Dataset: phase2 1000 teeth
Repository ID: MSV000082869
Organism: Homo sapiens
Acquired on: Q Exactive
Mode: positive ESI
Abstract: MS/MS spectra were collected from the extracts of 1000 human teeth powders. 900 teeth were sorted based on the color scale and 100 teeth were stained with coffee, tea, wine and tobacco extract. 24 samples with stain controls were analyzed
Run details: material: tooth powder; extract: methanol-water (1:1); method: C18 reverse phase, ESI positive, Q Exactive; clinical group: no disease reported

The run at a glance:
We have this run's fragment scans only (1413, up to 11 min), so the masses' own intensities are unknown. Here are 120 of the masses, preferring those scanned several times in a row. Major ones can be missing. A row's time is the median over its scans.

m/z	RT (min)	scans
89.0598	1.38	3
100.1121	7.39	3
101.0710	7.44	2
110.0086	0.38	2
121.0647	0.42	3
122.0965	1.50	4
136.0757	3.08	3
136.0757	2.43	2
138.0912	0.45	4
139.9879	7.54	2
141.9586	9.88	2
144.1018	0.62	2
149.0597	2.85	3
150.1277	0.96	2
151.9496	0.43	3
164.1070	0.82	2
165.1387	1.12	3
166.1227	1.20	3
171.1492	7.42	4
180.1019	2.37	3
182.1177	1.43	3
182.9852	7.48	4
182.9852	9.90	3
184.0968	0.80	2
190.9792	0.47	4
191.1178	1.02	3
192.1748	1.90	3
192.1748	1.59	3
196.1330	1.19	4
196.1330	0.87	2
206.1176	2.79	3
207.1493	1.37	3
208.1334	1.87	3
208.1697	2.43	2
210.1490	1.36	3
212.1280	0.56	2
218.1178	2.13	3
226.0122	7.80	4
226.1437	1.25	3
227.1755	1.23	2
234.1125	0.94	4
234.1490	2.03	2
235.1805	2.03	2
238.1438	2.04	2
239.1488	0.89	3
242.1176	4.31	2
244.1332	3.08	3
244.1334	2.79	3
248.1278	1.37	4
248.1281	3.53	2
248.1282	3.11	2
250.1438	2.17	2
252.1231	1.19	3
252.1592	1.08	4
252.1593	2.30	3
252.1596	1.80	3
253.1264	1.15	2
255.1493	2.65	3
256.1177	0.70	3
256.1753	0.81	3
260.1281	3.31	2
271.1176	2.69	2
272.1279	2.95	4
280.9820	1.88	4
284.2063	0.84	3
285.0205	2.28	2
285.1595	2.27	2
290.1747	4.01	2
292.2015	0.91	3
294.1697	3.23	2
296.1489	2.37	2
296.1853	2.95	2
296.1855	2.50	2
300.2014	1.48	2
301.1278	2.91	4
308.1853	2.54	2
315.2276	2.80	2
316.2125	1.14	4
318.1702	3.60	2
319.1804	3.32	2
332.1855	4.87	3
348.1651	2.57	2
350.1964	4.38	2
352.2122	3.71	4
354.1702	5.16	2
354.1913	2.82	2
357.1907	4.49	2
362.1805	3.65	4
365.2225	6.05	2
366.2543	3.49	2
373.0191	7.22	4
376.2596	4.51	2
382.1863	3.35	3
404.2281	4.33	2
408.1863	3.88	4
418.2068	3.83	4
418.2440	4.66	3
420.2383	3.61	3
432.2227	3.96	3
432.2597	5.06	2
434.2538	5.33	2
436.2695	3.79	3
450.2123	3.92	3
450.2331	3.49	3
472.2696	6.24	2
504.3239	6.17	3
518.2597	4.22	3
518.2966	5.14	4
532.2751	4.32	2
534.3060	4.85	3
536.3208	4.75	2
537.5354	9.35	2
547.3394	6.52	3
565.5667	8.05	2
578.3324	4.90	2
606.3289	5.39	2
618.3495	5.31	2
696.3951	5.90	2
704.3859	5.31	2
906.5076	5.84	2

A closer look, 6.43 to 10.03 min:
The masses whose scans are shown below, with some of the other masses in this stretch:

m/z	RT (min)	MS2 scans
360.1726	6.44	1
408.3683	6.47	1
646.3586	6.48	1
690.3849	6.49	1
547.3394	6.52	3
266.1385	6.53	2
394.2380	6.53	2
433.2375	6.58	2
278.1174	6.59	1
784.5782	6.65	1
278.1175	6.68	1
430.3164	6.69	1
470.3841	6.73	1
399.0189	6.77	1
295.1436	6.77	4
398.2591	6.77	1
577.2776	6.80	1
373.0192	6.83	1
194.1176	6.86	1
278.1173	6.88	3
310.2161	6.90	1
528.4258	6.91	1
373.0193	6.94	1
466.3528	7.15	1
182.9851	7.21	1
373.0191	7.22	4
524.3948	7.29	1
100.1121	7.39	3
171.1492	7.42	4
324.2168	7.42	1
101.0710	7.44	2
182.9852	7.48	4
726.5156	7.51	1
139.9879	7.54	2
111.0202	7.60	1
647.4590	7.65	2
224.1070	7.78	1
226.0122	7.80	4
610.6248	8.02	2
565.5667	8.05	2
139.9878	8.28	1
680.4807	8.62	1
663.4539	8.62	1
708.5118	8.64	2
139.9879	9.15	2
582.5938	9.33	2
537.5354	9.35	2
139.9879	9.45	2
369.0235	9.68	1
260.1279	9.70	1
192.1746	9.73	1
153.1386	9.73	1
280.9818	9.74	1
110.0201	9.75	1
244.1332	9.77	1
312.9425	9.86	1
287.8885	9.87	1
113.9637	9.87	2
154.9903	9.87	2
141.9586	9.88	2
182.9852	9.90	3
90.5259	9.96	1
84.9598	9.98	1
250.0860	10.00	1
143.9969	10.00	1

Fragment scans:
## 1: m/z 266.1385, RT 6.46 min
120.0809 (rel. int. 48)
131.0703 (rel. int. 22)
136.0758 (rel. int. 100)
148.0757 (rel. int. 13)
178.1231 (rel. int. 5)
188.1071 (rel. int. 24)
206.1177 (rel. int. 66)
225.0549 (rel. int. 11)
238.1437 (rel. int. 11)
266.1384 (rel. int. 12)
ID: Composition C14H20NO4+; not identified further. (p = 1.00).
Fragment ions: m/z 266.1384 C14H20NO4+ precursor; m/z 238.1437 C13H20NO3+ loss of CO; m/z 206.1177 C12H16NO2+ loss of C2H4O2; m/z 188.1071 C12H14NO+ loss of C2H6O3; m/z 178.1231 C11H16NO+ loss of C3H4O3; m/z 148.0757 C9H10NO+ loss of C5H10O3; m/z 136.0758 C8H10NO+ loss of C6H10O3; m/z 131.0703 C6H11O3+ loss of C8H9NO; m/z 120.0809 C8H10N+ loss of C6H10O4

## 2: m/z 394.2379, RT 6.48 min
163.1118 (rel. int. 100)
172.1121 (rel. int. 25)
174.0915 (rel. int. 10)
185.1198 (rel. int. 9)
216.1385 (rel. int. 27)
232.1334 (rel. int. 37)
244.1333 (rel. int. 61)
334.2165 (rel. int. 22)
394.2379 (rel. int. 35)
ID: Composition C25H32NO3+; not identified further. (p = 1.00).
Fragment ions: m/z 394.2379 C25H32NO3+ precursor; m/z 334.2165 C23H28NO+ loss of C2H4O2; m/z 244.1333 C15H18NO2+ loss of C10H14O; m/z 232.1334 C14H18NO2+ loss of C11H14O; m/z 216.1385 C14H18NO+ loss of C11H14O2; m/z 174.0915 C11H12NO+; m/z 172.1121 C12H14N+; m/z 163.1118 C11H15O+

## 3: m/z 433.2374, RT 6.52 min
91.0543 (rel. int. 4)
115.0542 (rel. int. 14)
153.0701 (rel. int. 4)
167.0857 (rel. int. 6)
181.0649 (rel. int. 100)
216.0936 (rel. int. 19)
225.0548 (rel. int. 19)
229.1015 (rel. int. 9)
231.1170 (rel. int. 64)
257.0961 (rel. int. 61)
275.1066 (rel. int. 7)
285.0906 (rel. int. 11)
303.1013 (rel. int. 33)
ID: Best ion formula, uncertain: C28H33O4+. (p = 0.54).
Fragment ions: m/z 303.1013 C20H15O3+ loss of C8H18O; m/z 275.1066 C19H15O2+ loss of C9H18O2; m/z 257.0961 C19H13O+ loss of C9H20O3; m/z 231.1170 C18H15+; m/z 229.1015 C18H13+; m/z 225.0548 C14H9O3+; m/z 216.0936 C17H12+•; m/z 181.0649 C13H9O+; m/z 167.0857 C13H11+; m/z 153.0701 C12H9+; m/z 115.0542 C9H7+; m/z 91.0543 C7H7+

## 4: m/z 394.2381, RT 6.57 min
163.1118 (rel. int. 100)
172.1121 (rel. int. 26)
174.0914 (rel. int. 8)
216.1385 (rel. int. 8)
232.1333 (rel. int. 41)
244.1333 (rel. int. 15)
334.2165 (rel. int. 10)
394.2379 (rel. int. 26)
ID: Composition C25H32NO3+; not identified further. (p = 1.00).
Fragment ions: m/z 394.2379 C25H32NO3+ precursor; m/z 334.2165 C23H28NO+ loss of C2H4O2; m/z 244.1333 C15H18NO2+ loss of C10H14O; m/z 232.1333 C14H18NO2+ loss of C11H14O; m/z 216.1385 C14H18NO+ loss of C11H14O2; m/z 174.0914 C11H12NO+; m/z 172.1121 C12H14N+; m/z 163.1118 C11H15O+

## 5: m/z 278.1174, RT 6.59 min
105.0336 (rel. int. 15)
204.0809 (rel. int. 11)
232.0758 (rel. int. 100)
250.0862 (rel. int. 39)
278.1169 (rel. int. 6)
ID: [M+H]+, C18H15NO2, CCOC(=O)C(C#N)=C(c1ccccc1)c1ccccc1, Ethyl 2-cyano-3,3-diphenylacrylate [level 2].
Fragment ions: m/z 278.1169 C18H16NO2+ precursor; m/z 250.0862 C16H12NO2+ loss of C2H4; m/z 232.0758 C16H10NO+ loss of C2H6O; m/z 204.0809 C15H10N+ from *C(C#N)=C(c1ccccc1)c1ccccc1; m/z 105.0336 C7H5O+ loss of C11H11NO

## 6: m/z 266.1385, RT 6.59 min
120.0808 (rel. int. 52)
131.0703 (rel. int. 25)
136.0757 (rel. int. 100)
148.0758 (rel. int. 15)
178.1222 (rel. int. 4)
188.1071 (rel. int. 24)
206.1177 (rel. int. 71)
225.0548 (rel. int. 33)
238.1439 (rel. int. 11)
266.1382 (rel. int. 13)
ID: Composition C14H20NO4+; not identified further. (p = 1.00).
Fragment ions: m/z 266.1382 C14H20NO4+ precursor; m/z 238.1439 C13H20NO3+ loss of CO; m/z 206.1177 C12H16NO2+ loss of C2H4O2; m/z 188.1071 C12H14NO+ loss of C2H6O3; m/z 178.1222 C11H16NO+ loss of C3H4O3; m/z 148.0758 C9H10NO+ loss of C5H10O3; m/z 136.0757 C8H10NO+ loss of C6H10O3; m/z 131.0703 C6H11O3+ loss of C8H9NO; m/z 120.0808 C8H10N+ loss of C6H10O4

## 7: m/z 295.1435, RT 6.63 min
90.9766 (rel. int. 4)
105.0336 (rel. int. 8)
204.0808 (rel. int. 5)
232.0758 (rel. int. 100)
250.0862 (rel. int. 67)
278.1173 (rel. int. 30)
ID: C18H15NO2, seen as [M+NH4]+. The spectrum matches Ethyl 2-cyano-3,3-diphenylacrylate, CCOC(=O)C(C#N)=C(c1ccccc1)c1ccccc1 (MSI level 2).
Fragment ions: m/z 278.1173 C18H16NO2+ loss of NH3; m/z 250.0862 C16H12NO2+ loss of C2H7N; m/z 232.0758 C16H10NO+ from *C(=O)C(C#N)=C(c1ccccc1)c1ccccc1; m/z 204.0808 C15H10N+ from *C(C#N)=C(c1ccccc1)c1ccccc1; m/z 105.0336 C7H5O+ loss of C11H14N2O

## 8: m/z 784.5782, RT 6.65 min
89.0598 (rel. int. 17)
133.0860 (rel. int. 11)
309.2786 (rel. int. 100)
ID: Ion C40H82NO13+, likely [M+NH4]+ of C40H78O13; structure open. (p = 0.98).
Fragment ions: m/z 309.2786 C20H37O2+; m/z 133.0860 C6H13O3+; m/z 89.0598 C4H9O2+
Candidates for C40H78O13 [M+NH4]+, with the chance of each: CCCCCCCCC=CCCCCCCCC(=O)OCCOCCOCCOCCOCCOCCOCCOCCOCCOCCOCCO (in silico) 20%; something else 80%

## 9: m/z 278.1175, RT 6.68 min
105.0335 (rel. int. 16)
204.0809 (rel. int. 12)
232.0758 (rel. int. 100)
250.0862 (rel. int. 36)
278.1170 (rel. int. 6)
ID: [M+H]+ of Ethyl 2-cyano-3,3-diphenylacrylate (C18H15NO2); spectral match. CCOC(=O)C(C#N)=C(c1ccccc1)c1ccccc1.
Fragment ions: m/z 278.1170 C18H16NO2+ precursor; m/z 250.0862 C16H12NO2+ loss of C2H4; m/z 232.0758 C16H10NO+ loss of C2H6O; m/z 204.0809 C15H10N+ from *C(C#N)=C(c1ccccc1)c1ccccc1; m/z 105.0335 C7H5O+ loss of C11H11NO

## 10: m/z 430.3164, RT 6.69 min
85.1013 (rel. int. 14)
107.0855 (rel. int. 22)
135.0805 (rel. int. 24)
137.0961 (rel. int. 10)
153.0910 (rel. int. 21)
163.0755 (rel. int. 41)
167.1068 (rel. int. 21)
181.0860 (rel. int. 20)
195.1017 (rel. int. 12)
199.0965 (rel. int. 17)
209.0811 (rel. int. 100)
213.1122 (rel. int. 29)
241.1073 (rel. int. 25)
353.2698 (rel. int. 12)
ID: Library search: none. No confident formula. Low-mass fragments fit 137.0961 C9H13O+, 135.0805 C9H11O+, 107.0855 C8H11+, 85.1013 C6H13+.

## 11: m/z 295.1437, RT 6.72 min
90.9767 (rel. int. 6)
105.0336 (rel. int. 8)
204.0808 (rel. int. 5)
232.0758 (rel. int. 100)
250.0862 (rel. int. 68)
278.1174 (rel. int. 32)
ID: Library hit: Ethyl 2-cyano-3,3-diphenylacrylate; C18H15NO2; [M+NH4]+; CCOC(=O)C(C#N)=C(c1ccccc1)c1ccccc1.
Fragment ions: m/z 278.1174 C18H16NO2+ loss of NH3; m/z 250.0862 C16H12NO2+ loss of C2H7N; m/z 232.0758 C16H10NO+ from *C(=O)C(C#N)=C(c1ccccc1)c1ccccc1; m/z 204.0808 C15H10N+ from *C(C#N)=C(c1ccccc1)c1ccccc1; m/z 105.0336 C7H5O+ loss of C11H14N2O

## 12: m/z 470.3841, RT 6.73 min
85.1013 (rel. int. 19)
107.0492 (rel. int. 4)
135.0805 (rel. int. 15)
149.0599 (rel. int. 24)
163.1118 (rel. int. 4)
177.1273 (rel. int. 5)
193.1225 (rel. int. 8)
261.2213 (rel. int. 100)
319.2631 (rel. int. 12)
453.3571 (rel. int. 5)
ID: Best ion formula, uncertain: C27H52NO5+. A better scan would help confirm this. Some main peaks are unassigned, so the spectrum may be mixed.

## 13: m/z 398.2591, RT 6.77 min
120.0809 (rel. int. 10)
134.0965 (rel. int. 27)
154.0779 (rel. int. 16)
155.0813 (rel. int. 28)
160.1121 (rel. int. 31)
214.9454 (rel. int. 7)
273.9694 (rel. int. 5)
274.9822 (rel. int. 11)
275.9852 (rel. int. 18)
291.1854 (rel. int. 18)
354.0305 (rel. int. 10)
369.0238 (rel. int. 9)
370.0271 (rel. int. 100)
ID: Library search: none. No confident formula. Low-mass fragments fit 160.1121 C11H14N+, 155.0813 C7H11N2O2+, 134.0965 C9H12N+, 120.0809 C8H10N+.

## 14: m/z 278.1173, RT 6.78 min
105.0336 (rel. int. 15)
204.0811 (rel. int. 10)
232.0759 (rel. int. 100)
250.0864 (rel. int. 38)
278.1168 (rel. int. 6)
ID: Neutral formula C18H15NO2 ([M+H]+); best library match Ethyl 2-cyano-3,3-diphenylacrylate, SMILES CCOC(=O)C(C#N)=C(c1ccccc1)c1ccccc1.
Fragment ions: m/z 278.1168 C18H16NO2+ precursor; m/z 250.0864 C16H12NO2+ loss of C2H4; m/z 232.0759 C16H10NO+ loss of C2H6O; m/z 204.0811 C15H10N+ from *C(C#N)=C(c1ccccc1)c1ccccc1; m/z 105.0336 C7H5O+ loss of C11H11NO

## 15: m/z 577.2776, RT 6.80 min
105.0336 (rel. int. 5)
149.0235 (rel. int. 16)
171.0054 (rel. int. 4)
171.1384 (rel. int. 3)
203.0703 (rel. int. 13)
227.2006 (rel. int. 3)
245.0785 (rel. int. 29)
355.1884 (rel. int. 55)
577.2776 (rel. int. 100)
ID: Best ion formula, uncertain: C32H42NaO8+. (p = 0.59).
Fragment ions: m/z 577.2776 C32H42NaO8+ precursor; m/z 355.1884 C20H28NaO4+; m/z 245.0785 C12H14NaO4+; m/z 227.2006 C14H27O2+; m/z 203.0703 C12H11O3+; m/z 171.1384 C10H19O2+; m/z 149.0235 C8H5O3+; m/z 105.0336 C7H5O+

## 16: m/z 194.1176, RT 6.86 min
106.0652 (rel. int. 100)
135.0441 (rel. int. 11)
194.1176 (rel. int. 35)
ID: Ion C11H16NO2+, likely [M+H]+ of C11H15NO2; structure open. (p = 1.00).
Fragment ions: m/z 194.1176 C11H16NO2+ precursor; m/z 135.0441 C8H7O2+ loss of C3H9N; m/z 106.0652 C7H8N+ loss of C4H8O2
Candidates for C11H15NO2 [M+H]+, with the chance of each: ethyl 3-anilinopropanoate, CCOC(=O)CCNc1ccccc1 10%; ethyl 3-(4-aminophenyl)propanoate, CCOC(=O)CCc1ccc(N)cc1 3%; something else 87%

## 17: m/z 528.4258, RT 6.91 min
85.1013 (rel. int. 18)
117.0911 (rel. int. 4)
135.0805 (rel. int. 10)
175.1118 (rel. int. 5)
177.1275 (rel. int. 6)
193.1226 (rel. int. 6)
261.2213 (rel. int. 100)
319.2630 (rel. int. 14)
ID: Ion C30H58NO6+, likely [M+NH4]+ of C30H54O6; structure open. (p = 0.95).
Fragment ions: m/z 261.2213 C18H29O+; m/z 193.1226 C12H17O2+; m/z 177.1275 C12H17O+; m/z 175.1118 C12H15O+; m/z 135.0805 C9H11O+; m/z 117.0911 C6H13O2+; m/z 85.1013 C6H13+

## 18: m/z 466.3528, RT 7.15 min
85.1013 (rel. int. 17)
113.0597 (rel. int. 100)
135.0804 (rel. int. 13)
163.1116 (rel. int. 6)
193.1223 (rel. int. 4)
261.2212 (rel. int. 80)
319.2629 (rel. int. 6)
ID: Composition C27H48NO5+; not identified further. (p = 0.99).
Fragment ions: m/z 319.2629 C21H35O2+ loss of C6H13NO3; m/z 261.2212 C18H29O+; m/z 193.1223 C12H17O2+; m/z 163.1116 C11H15O+; m/z 135.0804 C9H11O+; m/z 113.0597 C6H9O2+; m/z 85.1013 C6H13+

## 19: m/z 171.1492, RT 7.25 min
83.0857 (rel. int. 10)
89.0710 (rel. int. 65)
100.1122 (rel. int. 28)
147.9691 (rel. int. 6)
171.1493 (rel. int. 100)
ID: Ion C9H19N2O+, likely [M+H]+ of C9H18N2O; structure open. (p = 0.98).
Fragment ions: m/z 171.1493 C9H19N2O+ precursor; m/z 100.1122 C6H14N+ loss of C3H5NO; m/z 89.0710 C3H9N2O+ loss of C6H10; m/z 83.0857 C6H11+ loss of C3H8N2O
Candidates for C9H18N2O [M+H]+, with the chance of each: 1-Cyclohexyl-3-ethylurea, CCNC(=O)NC1CCCCC1 24%; 2-amino-N-cyclohexylpropanamide, CC(N)C(=O)NC1CCCCC1 7%; something else 69%

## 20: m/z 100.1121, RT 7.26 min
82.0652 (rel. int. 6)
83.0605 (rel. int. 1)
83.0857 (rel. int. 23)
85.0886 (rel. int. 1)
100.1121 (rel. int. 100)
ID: Composition C6H14N+; not identified further. (p = 1.00).
Fragment ions: m/z 100.1121 C6H14N+ precursor; m/z 83.0857 C6H11+ loss of NH3

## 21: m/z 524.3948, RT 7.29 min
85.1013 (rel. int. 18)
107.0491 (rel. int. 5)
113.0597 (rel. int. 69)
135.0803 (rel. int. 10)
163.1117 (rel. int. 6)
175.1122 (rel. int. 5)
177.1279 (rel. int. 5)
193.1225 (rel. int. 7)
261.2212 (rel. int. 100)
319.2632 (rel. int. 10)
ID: Composition C30H54NO6+; not identified further. (p = 0.97).
Fragment ions: m/z 319.2632 C21H35O2+; m/z 261.2212 C18H29O+; m/z 193.1225 C12H17O2+; m/z 177.1279 C12H17O+; m/z 175.1122 C12H15O+; m/z 163.1117 C11H15O+; m/z 135.0803 C9H11O+; m/z 113.0597 C6H9O2+; m/z 107.0491 C7H7O+; m/z 85.1013 C6H13+

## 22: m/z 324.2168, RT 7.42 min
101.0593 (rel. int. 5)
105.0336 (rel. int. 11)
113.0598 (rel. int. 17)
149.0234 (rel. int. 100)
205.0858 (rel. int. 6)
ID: Composition C18H30NO4+; not identified further. (p = 0.97). Class: Benzene and substituted derivatives.
Fragment ions: m/z 149.0234 C8H5O3+; m/z 113.0598 C6H9O2+; m/z 105.0336 C7H5O+; m/z 101.0593 C5H9O2+

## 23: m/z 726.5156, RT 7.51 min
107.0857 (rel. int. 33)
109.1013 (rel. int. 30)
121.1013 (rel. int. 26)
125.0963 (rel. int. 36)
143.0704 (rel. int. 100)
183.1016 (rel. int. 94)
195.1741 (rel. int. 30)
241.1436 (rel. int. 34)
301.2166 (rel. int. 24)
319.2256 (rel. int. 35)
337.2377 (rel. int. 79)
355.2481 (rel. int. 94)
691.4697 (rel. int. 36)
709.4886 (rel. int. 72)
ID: Composition C40H72NO10+; not identified further. (p = 0.98).
Fragment ions: m/z 709.4886 C40H69O10+ loss of NH3; m/z 355.2481 C20H35O5+; m/z 337.2377 C20H33O4+; m/z 319.2256 C20H31O3+; m/z 301.2166 C20H29O2+; m/z 241.1436 C13H21O4+; m/z 195.1741 C13H23O+; m/z 183.1016 C10H15O3+; m/z 143.0704 C7H11O3+; m/z 125.0963 C8H13O+; m/z 121.1013 C9H13+; m/z 109.1013 C8H13+; m/z 107.0857 C8H11+

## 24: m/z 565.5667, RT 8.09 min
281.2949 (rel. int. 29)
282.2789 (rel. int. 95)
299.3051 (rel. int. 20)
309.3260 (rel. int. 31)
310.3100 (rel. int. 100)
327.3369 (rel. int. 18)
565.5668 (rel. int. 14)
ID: Composition C36H73N2O2+; not identified further. (p = 1.00). Class: Fatty Acyls.
Fragment ions: m/z 565.5668 C36H73N2O2+ precursor; m/z 327.3369 C20H43N2O+; m/z 310.3100 C20H40NO+; m/z 309.3260 C20H41N2+; m/z 299.3051 C18H39N2O+; m/z 282.2789 C18H36NO+; m/z 281.2949 C18H37N2+

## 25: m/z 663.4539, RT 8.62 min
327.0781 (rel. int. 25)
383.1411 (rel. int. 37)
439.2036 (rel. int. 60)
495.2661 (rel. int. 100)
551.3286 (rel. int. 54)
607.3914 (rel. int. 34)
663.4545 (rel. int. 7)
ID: Tris(2,4-di-tert-butylphenyl)phosphate, C42H63O4P, [M+H]+, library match (level 2). SMILES CC(C)(C)c1ccc(OP(=O)(Oc2ccc(C(C)(C)C)cc2C(C)(C)C)Oc2ccc(C(C)(C)C)cc2C(C)(C)C)c(C(C)(C)C)c1.
Fragment ions: m/z 663.4545 C42H64O4P+ precursor; m/z 607.3914 C38H56O4P+ loss of C4H8; m/z 551.3286 C34H48O4P+ loss of C8H16; m/z 495.2661 C30H40O4P+ loss of C12H24; m/z 439.2036 C26H32O4P+; m/z 383.1411 C22H24O4P+

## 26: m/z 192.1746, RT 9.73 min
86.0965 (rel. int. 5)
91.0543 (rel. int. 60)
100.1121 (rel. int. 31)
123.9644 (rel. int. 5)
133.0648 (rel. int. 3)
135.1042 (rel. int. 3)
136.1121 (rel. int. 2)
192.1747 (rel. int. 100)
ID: Composition C13H22N+; not identified further. (p = 1.00). Class: Benzene and substituted derivatives.
Fragment ions: m/z 192.1747 C13H22N+ precursor; m/z 136.1121 C9H14N+ loss of C4H8; m/z 100.1121 C6H14N+ loss of C7H8; m/z 91.0543 C7H7+ loss of C6H15N; m/z 86.0965 C5H12N+ loss of C8H10

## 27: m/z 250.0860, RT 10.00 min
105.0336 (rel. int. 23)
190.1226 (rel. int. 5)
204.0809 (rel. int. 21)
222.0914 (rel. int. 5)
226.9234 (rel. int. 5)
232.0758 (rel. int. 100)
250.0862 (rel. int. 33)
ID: Composition C16H12NO2+; not identified further. (p = 1.00).
Fragment ions: m/z 250.0862 C16H12NO2+ precursor; m/z 232.0758 C16H10NO+ loss of H2O; m/z 222.0914 C15H12NO+ loss of CO; m/z 204.0809 C15H10N+ loss of CH2O2; m/z 105.0336 C7H5O+ loss of C9H7NO

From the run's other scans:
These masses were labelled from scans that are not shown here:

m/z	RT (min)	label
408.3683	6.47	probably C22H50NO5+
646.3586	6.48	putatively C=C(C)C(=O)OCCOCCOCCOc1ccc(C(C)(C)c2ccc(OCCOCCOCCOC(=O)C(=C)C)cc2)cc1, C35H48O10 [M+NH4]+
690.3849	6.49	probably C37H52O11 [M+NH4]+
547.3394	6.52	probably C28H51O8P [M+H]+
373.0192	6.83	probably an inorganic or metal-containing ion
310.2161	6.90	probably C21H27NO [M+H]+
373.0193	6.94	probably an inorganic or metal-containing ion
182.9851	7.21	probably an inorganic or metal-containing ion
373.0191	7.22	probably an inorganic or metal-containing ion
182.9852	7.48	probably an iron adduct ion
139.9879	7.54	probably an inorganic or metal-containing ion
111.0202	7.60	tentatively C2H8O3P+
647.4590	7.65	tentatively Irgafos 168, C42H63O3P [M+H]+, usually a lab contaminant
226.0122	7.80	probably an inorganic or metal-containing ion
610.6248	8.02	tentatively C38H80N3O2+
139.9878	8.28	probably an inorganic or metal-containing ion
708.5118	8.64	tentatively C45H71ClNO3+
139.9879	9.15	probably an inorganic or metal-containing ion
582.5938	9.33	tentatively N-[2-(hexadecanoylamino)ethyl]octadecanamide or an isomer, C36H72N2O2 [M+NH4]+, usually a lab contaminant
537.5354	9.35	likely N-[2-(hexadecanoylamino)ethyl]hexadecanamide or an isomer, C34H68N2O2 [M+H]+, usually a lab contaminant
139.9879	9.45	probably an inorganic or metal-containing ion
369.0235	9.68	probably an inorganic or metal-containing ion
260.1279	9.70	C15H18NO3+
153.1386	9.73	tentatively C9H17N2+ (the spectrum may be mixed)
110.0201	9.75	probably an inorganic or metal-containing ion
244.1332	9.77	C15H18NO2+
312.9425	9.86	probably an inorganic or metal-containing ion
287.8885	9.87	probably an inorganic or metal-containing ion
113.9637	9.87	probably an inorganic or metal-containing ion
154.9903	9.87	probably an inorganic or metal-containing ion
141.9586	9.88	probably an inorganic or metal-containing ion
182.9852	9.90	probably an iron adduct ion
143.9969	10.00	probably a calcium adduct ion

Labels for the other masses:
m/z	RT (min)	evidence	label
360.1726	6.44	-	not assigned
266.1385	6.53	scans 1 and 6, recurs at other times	C14H20NO4+ (perhaps background, or a peak's tail)
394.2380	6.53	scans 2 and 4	C25H32NO3+
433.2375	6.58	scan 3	tentatively C28H33O4+
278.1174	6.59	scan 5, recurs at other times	putatively Ethyl 2-cyano-3,3-diphenylacrylate, C18H15NO2 [M+H]+ (perhaps background, or a peak's tail)
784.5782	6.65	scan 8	probably C40H78O13 [M+NH4]+
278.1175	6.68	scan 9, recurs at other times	putatively Ethyl 2-cyano-3,3-diphenylacrylate, C18H15NO2 [M+H]+ (perhaps background, or a peak's tail)
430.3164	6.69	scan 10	not assigned
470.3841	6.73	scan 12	tentatively C27H52NO5+ (the spectrum may be mixed)
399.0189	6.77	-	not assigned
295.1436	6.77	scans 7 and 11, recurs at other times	putatively Ethyl 2-cyano-3,3-diphenylacrylate, C18H15NO2 [M+NH4]+ (perhaps background, or a peak's tail)
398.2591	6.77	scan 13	not assigned
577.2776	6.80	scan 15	tentatively C32H42NaO8+
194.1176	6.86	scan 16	probably C11H15NO2 [M+H]+
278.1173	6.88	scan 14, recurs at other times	putatively Ethyl 2-cyano-3,3-diphenylacrylate, C18H15NO2 [M+H]+ (perhaps background, or a peak's tail)
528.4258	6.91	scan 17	probably C30H54O6 [M+NH4]+
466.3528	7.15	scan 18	C27H48NO5+
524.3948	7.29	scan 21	C30H54NO6+
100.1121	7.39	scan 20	C6H14N+
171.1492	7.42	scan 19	probably C9H18N2O [M+H]+
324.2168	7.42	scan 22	C18H30NO4+
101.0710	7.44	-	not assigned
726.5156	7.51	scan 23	C40H72NO10+
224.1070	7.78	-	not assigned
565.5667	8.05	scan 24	C36H73N2O2+
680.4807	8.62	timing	probably [M+NH4]+ of the molecule that gives 663.4539 (putatively Tris(2,4-di-tert-butylphenyl)phosphate), usually a lab contaminant
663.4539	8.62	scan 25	putatively Tris(2,4-di-tert-butylphenyl)phosphate, C42H63O4P [M+H]+, usually a lab contaminant
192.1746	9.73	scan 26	C13H22N+
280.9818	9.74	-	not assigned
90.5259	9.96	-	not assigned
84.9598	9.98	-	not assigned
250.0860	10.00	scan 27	C16H12NO2+

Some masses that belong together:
- At 8.62 min, 2 masses probably come from one molecule, putatively Tris(2,4-di-tert-butylphenyl)phosphate (C42H63O4P), usually a lab contaminant: 663.4539 [M+H]+ and 680.4807 [M+NH4]+.